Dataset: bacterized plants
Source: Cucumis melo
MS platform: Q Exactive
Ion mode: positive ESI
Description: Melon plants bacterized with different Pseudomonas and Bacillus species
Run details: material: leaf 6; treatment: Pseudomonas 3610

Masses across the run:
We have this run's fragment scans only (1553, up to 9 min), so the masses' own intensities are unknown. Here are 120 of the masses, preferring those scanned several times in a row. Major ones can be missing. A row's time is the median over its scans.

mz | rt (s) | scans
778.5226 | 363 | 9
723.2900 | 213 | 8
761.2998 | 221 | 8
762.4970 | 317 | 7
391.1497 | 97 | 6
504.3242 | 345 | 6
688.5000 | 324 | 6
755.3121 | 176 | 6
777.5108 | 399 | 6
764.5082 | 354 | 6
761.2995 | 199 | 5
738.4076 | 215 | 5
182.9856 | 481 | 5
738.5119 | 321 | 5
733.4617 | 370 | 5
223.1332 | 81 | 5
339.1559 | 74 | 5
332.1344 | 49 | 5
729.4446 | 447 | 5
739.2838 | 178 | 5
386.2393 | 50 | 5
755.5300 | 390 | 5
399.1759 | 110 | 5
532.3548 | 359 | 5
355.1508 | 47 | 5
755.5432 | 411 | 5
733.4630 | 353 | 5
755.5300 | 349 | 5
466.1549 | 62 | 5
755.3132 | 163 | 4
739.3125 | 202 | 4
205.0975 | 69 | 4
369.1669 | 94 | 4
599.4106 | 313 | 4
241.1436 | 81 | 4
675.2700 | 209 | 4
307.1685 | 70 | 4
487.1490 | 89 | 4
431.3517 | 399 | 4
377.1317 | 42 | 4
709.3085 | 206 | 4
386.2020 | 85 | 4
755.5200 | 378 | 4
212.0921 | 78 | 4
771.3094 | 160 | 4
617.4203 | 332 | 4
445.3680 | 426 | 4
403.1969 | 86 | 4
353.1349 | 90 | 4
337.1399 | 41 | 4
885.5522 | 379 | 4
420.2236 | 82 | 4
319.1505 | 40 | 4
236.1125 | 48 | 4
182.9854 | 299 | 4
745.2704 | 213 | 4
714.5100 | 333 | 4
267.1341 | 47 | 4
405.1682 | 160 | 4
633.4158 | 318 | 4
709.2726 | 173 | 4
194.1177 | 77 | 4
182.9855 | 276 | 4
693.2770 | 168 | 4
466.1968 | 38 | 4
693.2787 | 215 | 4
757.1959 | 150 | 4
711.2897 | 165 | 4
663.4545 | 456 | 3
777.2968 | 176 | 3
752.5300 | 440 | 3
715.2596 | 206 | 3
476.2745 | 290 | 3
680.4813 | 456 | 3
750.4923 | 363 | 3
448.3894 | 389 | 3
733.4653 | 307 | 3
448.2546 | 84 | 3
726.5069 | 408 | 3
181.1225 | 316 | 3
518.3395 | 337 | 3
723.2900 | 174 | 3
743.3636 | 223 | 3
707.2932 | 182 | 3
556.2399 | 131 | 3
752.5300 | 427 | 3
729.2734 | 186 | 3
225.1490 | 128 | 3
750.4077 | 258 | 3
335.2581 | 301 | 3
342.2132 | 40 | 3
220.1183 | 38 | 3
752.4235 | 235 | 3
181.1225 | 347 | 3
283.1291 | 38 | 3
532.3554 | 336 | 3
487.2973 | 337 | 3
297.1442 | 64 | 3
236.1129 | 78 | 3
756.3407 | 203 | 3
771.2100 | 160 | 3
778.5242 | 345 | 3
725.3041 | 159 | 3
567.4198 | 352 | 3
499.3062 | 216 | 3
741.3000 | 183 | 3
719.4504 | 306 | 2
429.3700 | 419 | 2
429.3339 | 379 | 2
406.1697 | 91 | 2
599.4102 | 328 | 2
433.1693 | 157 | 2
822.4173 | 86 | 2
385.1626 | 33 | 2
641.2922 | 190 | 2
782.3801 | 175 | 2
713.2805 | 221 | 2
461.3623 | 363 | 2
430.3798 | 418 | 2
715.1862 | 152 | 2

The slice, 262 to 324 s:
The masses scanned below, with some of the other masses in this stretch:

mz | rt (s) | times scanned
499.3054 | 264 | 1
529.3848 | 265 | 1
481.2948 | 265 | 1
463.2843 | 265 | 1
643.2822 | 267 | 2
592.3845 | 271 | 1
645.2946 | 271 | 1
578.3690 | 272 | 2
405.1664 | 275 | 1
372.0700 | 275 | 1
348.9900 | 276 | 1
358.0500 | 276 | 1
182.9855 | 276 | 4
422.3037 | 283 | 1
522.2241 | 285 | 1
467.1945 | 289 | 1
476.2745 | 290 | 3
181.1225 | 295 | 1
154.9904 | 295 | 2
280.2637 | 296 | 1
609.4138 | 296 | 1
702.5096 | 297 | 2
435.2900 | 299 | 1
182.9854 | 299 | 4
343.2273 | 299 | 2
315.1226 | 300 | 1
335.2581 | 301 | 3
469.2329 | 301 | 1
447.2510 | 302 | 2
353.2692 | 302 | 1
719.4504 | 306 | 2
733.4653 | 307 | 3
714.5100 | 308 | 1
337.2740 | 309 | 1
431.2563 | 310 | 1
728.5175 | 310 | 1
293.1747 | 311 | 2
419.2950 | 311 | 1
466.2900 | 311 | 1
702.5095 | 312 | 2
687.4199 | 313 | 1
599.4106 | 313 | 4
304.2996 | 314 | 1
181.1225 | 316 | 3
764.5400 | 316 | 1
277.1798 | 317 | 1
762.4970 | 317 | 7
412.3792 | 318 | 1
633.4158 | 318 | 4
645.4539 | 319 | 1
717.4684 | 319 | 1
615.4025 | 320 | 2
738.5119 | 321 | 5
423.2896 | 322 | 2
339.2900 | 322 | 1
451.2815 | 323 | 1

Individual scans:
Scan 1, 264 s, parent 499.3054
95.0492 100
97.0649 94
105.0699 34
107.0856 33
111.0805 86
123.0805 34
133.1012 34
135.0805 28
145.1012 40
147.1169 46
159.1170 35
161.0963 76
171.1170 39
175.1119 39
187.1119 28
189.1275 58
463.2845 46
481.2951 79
Composition C30H43O6+; not identified further. Confidence 1.00.
Peak formulas, by exact mass: m/z 95.0492 C6H7O+ | m/z 97.0649 C6H9O+ | m/z 105.0699 C8H9+ | m/z 107.0856 C8H11+ | m/z 111.0805 C7H11O+ | m/z 123.0805 C8H11O+ | m/z 133.1012 C10H13+ | m/z 135.0805 C9H11O+ | m/z 145.1012 C11H13+ | m/z 147.1169 C11H15+ | m/z 159.1170 C12H15+ | m/z 161.0963 C11H13O+ | m/z 171.1170 C13H15+ | m/z 175.1119 C12H15O+ | m/z 187.1119 C13H15O+ | m/z 189.1275 C13H17O+ | m/z 463.2845 C30H39O4+ | m/z 481.2951 C30H41O5+

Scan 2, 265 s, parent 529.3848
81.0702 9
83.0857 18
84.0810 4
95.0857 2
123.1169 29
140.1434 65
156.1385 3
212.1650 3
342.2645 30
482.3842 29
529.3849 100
Ion C28H53N2O7+, likely [M+H]+ of C28H52N2O7; structure open. Confidence 0.87.
Peak formulas, by exact mass: m/z 81.0702 C6H9+ | m/z 83.0857 C6H11+ | m/z 84.0810 C5H10N+ | m/z 123.1169 C9H15+ | m/z 140.1434 C9H18N+ | m/z 156.1385 C9H18NO+ | m/z 212.1650 C12H22NO2+ | m/z 342.2645 C19H36NO4+ | m/z 529.3849 precursor

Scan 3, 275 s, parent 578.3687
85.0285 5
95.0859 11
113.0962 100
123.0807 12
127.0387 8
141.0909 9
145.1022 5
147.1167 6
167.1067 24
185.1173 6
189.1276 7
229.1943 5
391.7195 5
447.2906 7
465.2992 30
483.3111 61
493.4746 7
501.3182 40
Putatively Dihydrocucurbitacin b (C32H48O8, [M+NH4]+): CC(=O)OC(C)(C)CCC(=O)C(C)(O)C1C(O)CC2(C)C3CC=C4C(CC(O)C(=O)C4(C)C)C3(C)C(=O)CC12C Stereochemistry is not determined.
Peak formulas, by exact mass: m/z 113.0962 C7H13O+ | m/z 141.0909 C8H13O2+ | m/z 167.1067 C10H15O2+ | m/z 185.1173 C10H17O3+ | m/z 189.1276 C13H17O+ | m/z 447.2906 C30H39O3+ | m/z 465.2992 C30H41O4+ | m/z 483.3111 C30H43O5+

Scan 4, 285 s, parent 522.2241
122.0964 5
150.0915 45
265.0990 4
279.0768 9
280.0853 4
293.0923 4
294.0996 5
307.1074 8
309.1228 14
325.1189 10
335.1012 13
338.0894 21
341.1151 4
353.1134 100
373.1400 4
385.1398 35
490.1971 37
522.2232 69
Losses from the precursor: CH4O to 490.1971. Fragments with one fitting formula: 150.0915 C9H12NO+. Tentative formulas, best first: C28H32N3O7+ 0.30. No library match.

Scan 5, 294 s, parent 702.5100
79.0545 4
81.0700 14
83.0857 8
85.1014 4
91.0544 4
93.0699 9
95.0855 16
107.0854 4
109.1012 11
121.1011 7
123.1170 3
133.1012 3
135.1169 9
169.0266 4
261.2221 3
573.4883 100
Composition C38H73NO8P+; not identified further. Confidence 0.99.
Peak formulas, by exact mass: m/z 79.0545 C6H7+ | m/z 81.0700 C6H9+ | m/z 83.0857 C6H11+ | m/z 85.1014 C6H13+ | m/z 93.0699 C7H9+ | m/z 95.0855 C7H11+ | m/z 107.0854 C8H11+ | m/z 109.1012 C8H13+ | m/z 121.1011 C9H13+ | m/z 135.1169 C10H15+ | m/z 573.4883 C37H65O4+

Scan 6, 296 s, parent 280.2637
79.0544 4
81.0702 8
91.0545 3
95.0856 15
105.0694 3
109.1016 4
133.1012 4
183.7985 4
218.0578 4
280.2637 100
Composition C18H34NO+; not identified further. Confidence 1.00.
Peak formulas, by exact mass: m/z 79.0544 C6H7+ | m/z 81.0702 C6H9+ | m/z 91.0545 C7H7+ | m/z 95.0856 C7H11+ | m/z 105.0694 C8H9+ | m/z 109.1016 C8H13+ | m/z 133.1012 C10H13+ | m/z 280.2637 precursor

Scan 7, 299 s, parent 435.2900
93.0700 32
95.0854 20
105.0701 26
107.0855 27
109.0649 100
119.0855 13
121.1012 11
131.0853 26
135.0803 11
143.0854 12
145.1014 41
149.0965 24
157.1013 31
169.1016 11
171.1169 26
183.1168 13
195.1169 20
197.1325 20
Composition C29H39O3+; not identified further. Confidence 0.98.
Peak formulas, by exact mass: m/z 93.0700 C7H9+ | m/z 95.0854 C7H11+ | m/z 105.0701 C8H9+ | m/z 107.0855 C8H11+ | m/z 109.0649 C7H9O+ | m/z 119.0855 C9H11+ | m/z 121.1012 C9H13+ | m/z 131.0853 C10H11+ | m/z 135.0803 C9H11O+ | m/z 143.0854 C11H11+ | m/z 145.1014 C11H13+ | m/z 149.0965 C10H13O+ | m/z 157.1013 C12H13+ | m/z 169.1016 C13H13+ | m/z 171.1169 C13H15+ | m/z 183.1168 C14H15+ | m/z 195.1169 C15H15+ | m/z 197.1325 C15H17+

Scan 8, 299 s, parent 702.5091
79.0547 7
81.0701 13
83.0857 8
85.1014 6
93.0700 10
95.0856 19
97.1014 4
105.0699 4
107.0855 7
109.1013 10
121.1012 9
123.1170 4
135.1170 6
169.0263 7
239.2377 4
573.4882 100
Composition C38H73NO8P+; not identified further. Confidence 0.99. Class: Glycerophospholipids.
Peak formulas, by exact mass: m/z 79.0547 C6H7+ | m/z 81.0701 C6H9+ | m/z 83.0857 C6H11+ | m/z 85.1014 C6H13+ | m/z 93.0700 C7H9+ | m/z 95.0856 C7H11+ | m/z 97.1014 C7H13+ | m/z 107.0855 C8H11+ | m/z 109.1013 C8H13+ | m/z 121.1012 C9H13+ | m/z 135.1170 C10H15+ | m/z 169.0263 C4H10O5P+ | m/z 239.2377 C16H31O+ | m/z 573.4882 C37H65O4+

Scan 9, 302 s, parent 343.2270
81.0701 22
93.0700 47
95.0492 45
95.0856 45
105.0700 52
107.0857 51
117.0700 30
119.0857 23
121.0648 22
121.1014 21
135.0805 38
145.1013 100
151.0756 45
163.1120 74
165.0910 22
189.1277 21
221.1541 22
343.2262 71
Composition C22H31O3+; not identified further. Confidence 1.00.
Peak formulas, by exact mass: m/z 81.0701 C6H9+ | m/z 93.0700 C7H9+ | m/z 95.0492 C6H7O+ | m/z 95.0856 C7H11+ | m/z 105.0700 C8H9+ | m/z 107.0857 C8H11+ | m/z 117.0700 C9H9+ | m/z 119.0857 C9H11+ | m/z 121.0648 C8H9O+ | m/z 121.1014 C9H13+ | m/z 135.0805 C9H11O+ | m/z 145.1013 C11H13+ | m/z 151.0756 C9H11O2+ | m/z 163.1120 C11H15O+ | m/z 165.0910 C10H13O2+ | m/z 189.1277 C13H17O+ | m/z 221.1541 C14H21O2+ | m/z 343.2262 precursor

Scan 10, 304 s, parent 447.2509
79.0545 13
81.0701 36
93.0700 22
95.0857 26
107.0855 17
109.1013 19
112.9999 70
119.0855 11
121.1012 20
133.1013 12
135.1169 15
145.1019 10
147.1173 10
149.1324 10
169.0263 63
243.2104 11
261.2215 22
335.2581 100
Ion C22H40O7P+, likely [M+H]+ of C22H39O7P; structure open. Confidence 0.98.
Peak formulas, by exact mass: m/z 79.0545 C6H7+ | m/z 81.0701 C6H9+ | m/z 93.0700 C7H9+ | m/z 95.0857 C7H11+ | m/z 107.0855 C8H11+ | m/z 109.1013 C8H13+ | m/z 112.9999 CH6O4P+ | m/z 119.0855 C9H11+ | m/z 121.1012 C9H13+ | m/z 133.1013 C10H13+ | m/z 135.1169 C10H15+ | m/z 145.1019 C11H13+ | m/z 147.1173 C11H15+ | m/z 149.1324 C11H17+ | m/z 169.0263 C4H10O5P+ | m/z 243.2104 C18H27+ | m/z 261.2215 C18H29O+ | m/z 335.2581 C21H35O3+
Possible structures for C22H39O7P [M+H]+ (probability): CCC=CCC=CCC=CCCCCCCCC(=O)OCC(O)COP(=O)(O)OC (in silico), p=11% | CCC=CCC=CCC=CCCCCCCCC(=O)OC(CO)COP(=O)(O)OC (in silico), p=4% | none of these, p=85%

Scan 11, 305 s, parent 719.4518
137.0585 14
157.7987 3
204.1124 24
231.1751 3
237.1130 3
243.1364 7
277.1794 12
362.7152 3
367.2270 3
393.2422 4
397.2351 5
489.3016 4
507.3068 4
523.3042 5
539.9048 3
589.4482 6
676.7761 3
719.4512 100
Best ion formula, uncertain: C42H64NaO8+. This scan alone may not settle the call. Confidence 0.64.
Peak formulas, by exact mass: m/z 231.1751 C16H23O+ | m/z 237.1130 C13H17O4+ | m/z 243.1364 C14H20NaO2+ | m/z 277.1794 C17H25O3+ | m/z 367.2270 C24H31O3+ | m/z 393.2422 C26H33O3+ | m/z 397.2351 C23H34NaO4+ | m/z 489.3016 C32H41O4+ | m/z 507.3068 C30H44NaO5+ | m/z 589.4482 C36H61O6+ | m/z 719.4512 precursor

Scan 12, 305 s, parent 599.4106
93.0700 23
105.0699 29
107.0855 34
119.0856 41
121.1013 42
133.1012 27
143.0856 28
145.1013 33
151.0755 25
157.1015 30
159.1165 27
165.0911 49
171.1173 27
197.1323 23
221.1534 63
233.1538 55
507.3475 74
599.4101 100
Composition C40H55O4+; not identified further. Confidence 0.99. Class: Prenol lipids.
Peak formulas, by exact mass: m/z 93.0700 C7H9+ | m/z 105.0699 C8H9+ | m/z 107.0855 C8H11+ | m/z 119.0856 C9H11+ | m/z 121.1013 C9H13+ | m/z 133.1012 C10H13+ | m/z 143.0856 C11H11+ | m/z 145.1013 C11H13+ | m/z 151.0755 C9H11O2+ | m/z 157.1015 C12H13+ | m/z 159.1165 C12H15+ | m/z 165.0911 C10H13O2+ | m/z 171.1173 C13H15+ | m/z 197.1323 C15H17+ | m/z 221.1534 C14H21O2+ | m/z 233.1538 C15H21O2+ | m/z 507.3475 C33H47O4+ | m/z 599.4101 precursor

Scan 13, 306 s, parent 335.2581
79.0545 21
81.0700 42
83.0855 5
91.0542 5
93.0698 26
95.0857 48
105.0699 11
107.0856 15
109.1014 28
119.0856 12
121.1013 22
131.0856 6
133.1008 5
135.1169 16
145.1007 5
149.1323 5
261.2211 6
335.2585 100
Composition C21H35O3+; not identified further. Confidence 1.00.
Peak formulas, by exact mass: m/z 79.0545 C6H7+ | m/z 81.0700 C6H9+ | m/z 83.0855 C6H11+ | m/z 91.0542 C7H7+ | m/z 93.0698 C7H9+ | m/z 95.0857 C7H11+ | m/z 105.0699 C8H9+ | m/z 107.0856 C8H11+ | m/z 109.1014 C8H13+ | m/z 119.0856 C9H11+ | m/z 121.1013 C9H13+ | m/z 131.0856 C10H11+ | m/z 133.1008 C10H13+ | m/z 135.1169 C10H15+ | m/z 145.1007 C11H13+ | m/z 149.1323 C11H17+ | m/z 261.2211 C18H29O+ | m/z 335.2585 precursor

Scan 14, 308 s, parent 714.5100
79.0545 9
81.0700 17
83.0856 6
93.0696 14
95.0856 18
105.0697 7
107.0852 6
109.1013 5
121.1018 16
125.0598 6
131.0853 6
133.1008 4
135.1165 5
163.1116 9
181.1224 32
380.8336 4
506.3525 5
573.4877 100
Lipid: PE 34:3 (C39H72NO8P, [M+H]+).
Peak formulas, by exact mass: m/z 79.0545 C6H7+ | m/z 81.0700 C6H9+ | m/z 83.0856 C6H11+ | m/z 93.0696 C7H9+ | m/z 95.0856 C7H11+ | m/z 105.0697 C8H9+ | m/z 107.0852 C8H11+ | m/z 109.1013 C8H13+ | m/z 121.1018 C9H13+ | m/z 125.0598 C7H9O2+ | m/z 131.0853 C10H11+ | m/z 133.1008 C10H13+ | m/z 135.1165 C10H15+ | m/z 163.1116 C11H15O+ | m/z 181.1224 C11H17O2+ | m/z 573.4877 C37H65O4+

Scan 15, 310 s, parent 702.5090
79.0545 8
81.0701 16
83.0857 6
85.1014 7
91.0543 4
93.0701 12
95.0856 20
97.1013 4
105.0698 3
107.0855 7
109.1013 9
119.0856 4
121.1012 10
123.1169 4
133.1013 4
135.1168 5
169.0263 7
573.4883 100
Composition C38H73NO8P+; not identified further. Confidence 0.99.
Peak formulas, by exact mass: m/z 79.0545 C6H7+ | m/z 81.0701 C6H9+ | m/z 83.0857 C6H11+ | m/z 85.1014 C6H13+ | m/z 93.0701 C7H9+ | m/z 95.0856 C7H11+ | m/z 97.1013 C7H13+ | m/z 107.0855 C8H11+ | m/z 109.1013 C8H13+ | m/z 121.1012 C9H13+ | m/z 135.1168 C10H15+ | m/z 169.0263 C4H10O5P+ | m/z 573.4883 C37H65O4+

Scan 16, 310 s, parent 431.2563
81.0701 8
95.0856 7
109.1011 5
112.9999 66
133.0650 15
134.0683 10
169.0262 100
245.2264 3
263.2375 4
Composition C22H40O6P+; not identified further. This ion alone may not settle the call. Confidence 0.97.
Peak formulas, by exact mass: m/z 81.0701 C6H9+ | m/z 95.0856 C7H11+ | m/z 109.1011 C8H13+ | m/z 112.9999 CH6O4P+ | m/z 133.0650 C9H9O+ | m/z 169.0262 C4H10O5P+

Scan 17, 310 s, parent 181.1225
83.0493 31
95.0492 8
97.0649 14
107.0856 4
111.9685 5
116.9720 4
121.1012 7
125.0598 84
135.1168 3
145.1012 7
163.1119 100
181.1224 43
Composition C11H17O2+; not identified further. Confidence 1.00.
Peak formulas, by exact mass: m/z 83.0493 C5H7O+ | m/z 95.0492 C6H7O+ | m/z 97.0649 C6H9O+ | m/z 121.1012 C9H13+ | m/z 125.0598 C7H9O2+ | m/z 145.1012 C11H13+ | m/z 163.1119 C11H15O+ | m/z 181.1224 precursor

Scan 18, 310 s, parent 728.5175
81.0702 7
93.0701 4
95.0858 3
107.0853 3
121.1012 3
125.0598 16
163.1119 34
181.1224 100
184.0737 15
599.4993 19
Fragments with one fitting formula: 163.1119 C11H15O+, 125.0598 C7H9O2+, 81.0702 C6H9+. Formula: undetermined. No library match.

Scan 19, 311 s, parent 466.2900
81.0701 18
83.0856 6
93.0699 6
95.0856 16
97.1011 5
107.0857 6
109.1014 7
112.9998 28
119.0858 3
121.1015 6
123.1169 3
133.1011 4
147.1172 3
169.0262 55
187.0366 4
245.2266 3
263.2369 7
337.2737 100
Best ion formula, uncertain: C20H46NNaO7P+. This ion alone may not settle the call. Confidence 0.64.
Peak formulas, by exact mass: m/z 81.0701 C6H9+ | m/z 83.0856 C6H11+ | m/z 93.0699 C7H9+ | m/z 95.0856 C7H11+ | m/z 97.1011 C7H13+ | m/z 107.0857 C8H11+ | m/z 109.1014 C8H13+ | m/z 121.1015 C9H13+ | m/z 133.1011 C10H13+ | m/z 263.2369 C18H31O+

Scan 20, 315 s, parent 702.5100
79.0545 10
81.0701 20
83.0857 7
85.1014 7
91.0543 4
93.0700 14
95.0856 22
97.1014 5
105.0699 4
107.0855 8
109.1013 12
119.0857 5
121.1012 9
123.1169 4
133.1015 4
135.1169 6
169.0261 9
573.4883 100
Composition C38H73NO8P+; not identified further. Confidence 0.99.
Peak formulas, by exact mass: m/z 79.0545 C6H7+ | m/z 81.0701 C6H9+ | m/z 83.0857 C6H11+ | m/z 85.1014 C6H13+ | m/z 93.0700 C7H9+ | m/z 95.0856 C7H11+ | m/z 97.1014 C7H13+ | m/z 105.0699 C8H9+ | m/z 107.0855 C8H11+ | m/z 109.1013 C8H13+ | m/z 119.0857 C9H11+ | m/z 121.1012 C9H13+ | m/z 123.1169 C9H15+ | m/z 133.1015 C10H13+ | m/z 135.1169 C10H15+ | m/z 169.0261 C4H10O5P+ | m/z 573.4883 C37H65O4+

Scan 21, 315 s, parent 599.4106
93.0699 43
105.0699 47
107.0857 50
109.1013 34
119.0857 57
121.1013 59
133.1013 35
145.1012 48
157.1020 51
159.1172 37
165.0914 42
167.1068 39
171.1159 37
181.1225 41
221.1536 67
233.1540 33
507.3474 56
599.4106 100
Composition C40H55O4+; not identified further. Confidence 0.99.
Peak formulas, by exact mass: m/z 93.0699 C7H9+ | m/z 105.0699 C8H9+ | m/z 107.0857 C8H11+ | m/z 109.1013 C8H13+ | m/z 119.0857 C9H11+ | m/z 121.1013 C9H13+ | m/z 133.1013 C10H13+ | m/z 145.1012 C11H13+ | m/z 157.1020 C12H13+ | m/z 159.1172 C12H15+ | m/z 165.0914 C10H13O2+ | m/z 167.1068 C10H15O2+ | m/z 181.1225 C11H17O2+ | m/z 221.1536 C14H21O2+ | m/z 233.1540 C15H21O2+ | m/z 507.3474 C33H47O4+ | m/z 599.4106 precursor

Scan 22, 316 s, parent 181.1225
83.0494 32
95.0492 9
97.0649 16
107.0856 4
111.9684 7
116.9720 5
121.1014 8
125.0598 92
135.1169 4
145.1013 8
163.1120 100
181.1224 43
Composition C11H17O2+; not identified further. Confidence 1.00.
Peak formulas, by exact mass: m/z 83.0494 C5H7O+ | m/z 95.0492 C6H7O+ | m/z 97.0649 C6H9O+ | m/z 107.0856 C8H11+ | m/z 121.1014 C9H13+ | m/z 125.0598 C7H9O2+ | m/z 135.1169 C10H15+ | m/z 145.1013 C11H13+ | m/z 163.1120 C11H15O+ | m/z 181.1224 precursor

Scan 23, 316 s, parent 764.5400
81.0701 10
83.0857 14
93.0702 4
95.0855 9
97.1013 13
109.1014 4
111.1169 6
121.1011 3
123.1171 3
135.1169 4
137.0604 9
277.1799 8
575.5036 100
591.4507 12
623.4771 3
Ion C40H79NO10P+, likely [M+NH4]+ of C40H75O10P; structure open. Confidence 0.95. Class: Glycerophospholipids.
Peak formulas, by exact mass: m/z 81.0701 C6H9+ | m/z 83.0857 C6H11+ | m/z 95.0855 C7H11+ | m/z 97.1013 C7H13+ | m/z 109.1014 C8H13+ | m/z 111.1169 C8H15+ | m/z 137.0604 C8H9O2+ | m/z 277.1799 C17H25O3+ | m/z 575.5036 C37H67O4+

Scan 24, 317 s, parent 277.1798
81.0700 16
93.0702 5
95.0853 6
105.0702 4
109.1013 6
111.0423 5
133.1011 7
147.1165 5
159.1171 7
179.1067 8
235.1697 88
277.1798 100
Composition C17H25O3+; not identified further. Confidence 0.99.
Peak formulas, by exact mass: m/z 81.0700 C6H9+ | m/z 93.0702 C7H9+ | m/z 95.0853 C7H11+ | m/z 105.0702 C8H9+ | m/z 109.1013 C8H13+ | m/z 133.1011 C10H13+ | m/z 147.1165 C11H15+ | m/z 159.1171 C12H15+ | m/z 179.1067 C11H15O2+ | m/z 235.1697 C15H23O2+ | m/z 277.1798 precursor
Possible structures for C17H24O3 [M+H]+ (probability): C=C1C(C2C(CCC(C)=O)C2(C)C)=CCC1OC(C)=O, p=18% | Onchidal, C=C1CCCC(C)(C)C1CC=C(C=O)C=COC(C)=O, p=5% | none of these, p=77%

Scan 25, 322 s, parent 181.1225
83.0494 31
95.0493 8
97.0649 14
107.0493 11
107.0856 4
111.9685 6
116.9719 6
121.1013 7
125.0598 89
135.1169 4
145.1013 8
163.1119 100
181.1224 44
Composition C11H17O2+; not identified further. Confidence 1.00.
Peak formulas, by exact mass: m/z 83.0494 C5H7O+ | m/z 95.0493 C6H7O+ | m/z 97.0649 C6H9O+ | m/z 107.0493 C7H7O+ | m/z 121.1013 C9H13+ | m/z 125.0598 C7H9O2+ | m/z 145.1013 C11H13+ | m/z 163.1119 C11H15O+ | m/z 181.1224 precursor

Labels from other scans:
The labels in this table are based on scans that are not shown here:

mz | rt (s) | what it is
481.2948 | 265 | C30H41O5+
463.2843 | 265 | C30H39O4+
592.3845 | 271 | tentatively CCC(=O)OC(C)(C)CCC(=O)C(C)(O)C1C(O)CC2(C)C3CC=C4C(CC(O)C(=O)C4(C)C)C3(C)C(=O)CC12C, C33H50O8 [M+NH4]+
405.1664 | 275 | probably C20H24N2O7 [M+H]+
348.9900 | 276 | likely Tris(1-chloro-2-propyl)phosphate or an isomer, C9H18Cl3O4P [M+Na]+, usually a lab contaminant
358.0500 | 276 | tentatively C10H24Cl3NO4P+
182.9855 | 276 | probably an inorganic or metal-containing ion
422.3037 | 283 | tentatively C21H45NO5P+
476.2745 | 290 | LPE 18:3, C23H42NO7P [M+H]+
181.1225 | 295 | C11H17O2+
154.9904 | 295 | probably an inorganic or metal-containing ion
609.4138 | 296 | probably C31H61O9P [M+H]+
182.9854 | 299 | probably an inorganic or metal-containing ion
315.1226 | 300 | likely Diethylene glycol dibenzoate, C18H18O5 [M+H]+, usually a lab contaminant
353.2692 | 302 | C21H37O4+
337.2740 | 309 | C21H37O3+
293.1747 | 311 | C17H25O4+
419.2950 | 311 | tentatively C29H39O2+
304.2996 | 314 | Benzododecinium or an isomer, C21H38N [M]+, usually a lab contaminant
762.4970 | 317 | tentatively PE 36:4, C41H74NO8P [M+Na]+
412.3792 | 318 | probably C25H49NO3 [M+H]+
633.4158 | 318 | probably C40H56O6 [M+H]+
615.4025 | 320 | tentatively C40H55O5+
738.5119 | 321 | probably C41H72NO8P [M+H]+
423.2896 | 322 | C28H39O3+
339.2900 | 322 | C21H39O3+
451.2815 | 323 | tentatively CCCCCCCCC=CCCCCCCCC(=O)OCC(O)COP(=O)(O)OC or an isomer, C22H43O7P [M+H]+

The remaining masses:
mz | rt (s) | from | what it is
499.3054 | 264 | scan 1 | C30H43O6+
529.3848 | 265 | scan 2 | probably C28H52N2O7 [M+H]+
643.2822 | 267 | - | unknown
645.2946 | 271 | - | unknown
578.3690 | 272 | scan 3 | putatively Dihydrocucurbitacin b, C32H48O8 [M+NH4]+
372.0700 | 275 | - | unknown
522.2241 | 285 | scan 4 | unknown
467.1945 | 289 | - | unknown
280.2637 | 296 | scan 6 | C18H34NO+
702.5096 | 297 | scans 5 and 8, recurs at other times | C38H73NO8P+ (perhaps background, or a peak's tail)
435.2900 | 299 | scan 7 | C29H39O3+
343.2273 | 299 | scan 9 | C22H31O3+
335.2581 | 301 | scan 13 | C21H35O3+
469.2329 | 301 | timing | probably [M+Na]+ of the molecule that gives 447.2510 (C22H39O7P)
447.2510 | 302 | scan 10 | probably C22H39O7P [M+H]+
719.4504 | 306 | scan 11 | tentatively C42H64NaO8+
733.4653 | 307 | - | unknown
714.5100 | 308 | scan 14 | PE 34:3, C39H72NO8P [M+H]+
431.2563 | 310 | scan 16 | probably C22H40O6P+
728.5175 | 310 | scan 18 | unknown
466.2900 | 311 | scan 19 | tentatively C20H46NNaO7P+
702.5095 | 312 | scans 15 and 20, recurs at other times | C38H73NO8P+ (perhaps background, or a peak's tail)
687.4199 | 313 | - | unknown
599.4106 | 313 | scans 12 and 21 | C40H55O4+
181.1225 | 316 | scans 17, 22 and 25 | C11H17O2+
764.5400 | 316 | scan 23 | probably C40H75O10P [M+NH4]+
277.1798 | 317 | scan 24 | C17H25O3+
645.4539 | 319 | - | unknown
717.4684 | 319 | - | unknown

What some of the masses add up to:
- At 302 s, 2 masses probably come from one molecule, C22H39O7P: 447.2510 [M+H]+ and 469.2329 [M+Na]+.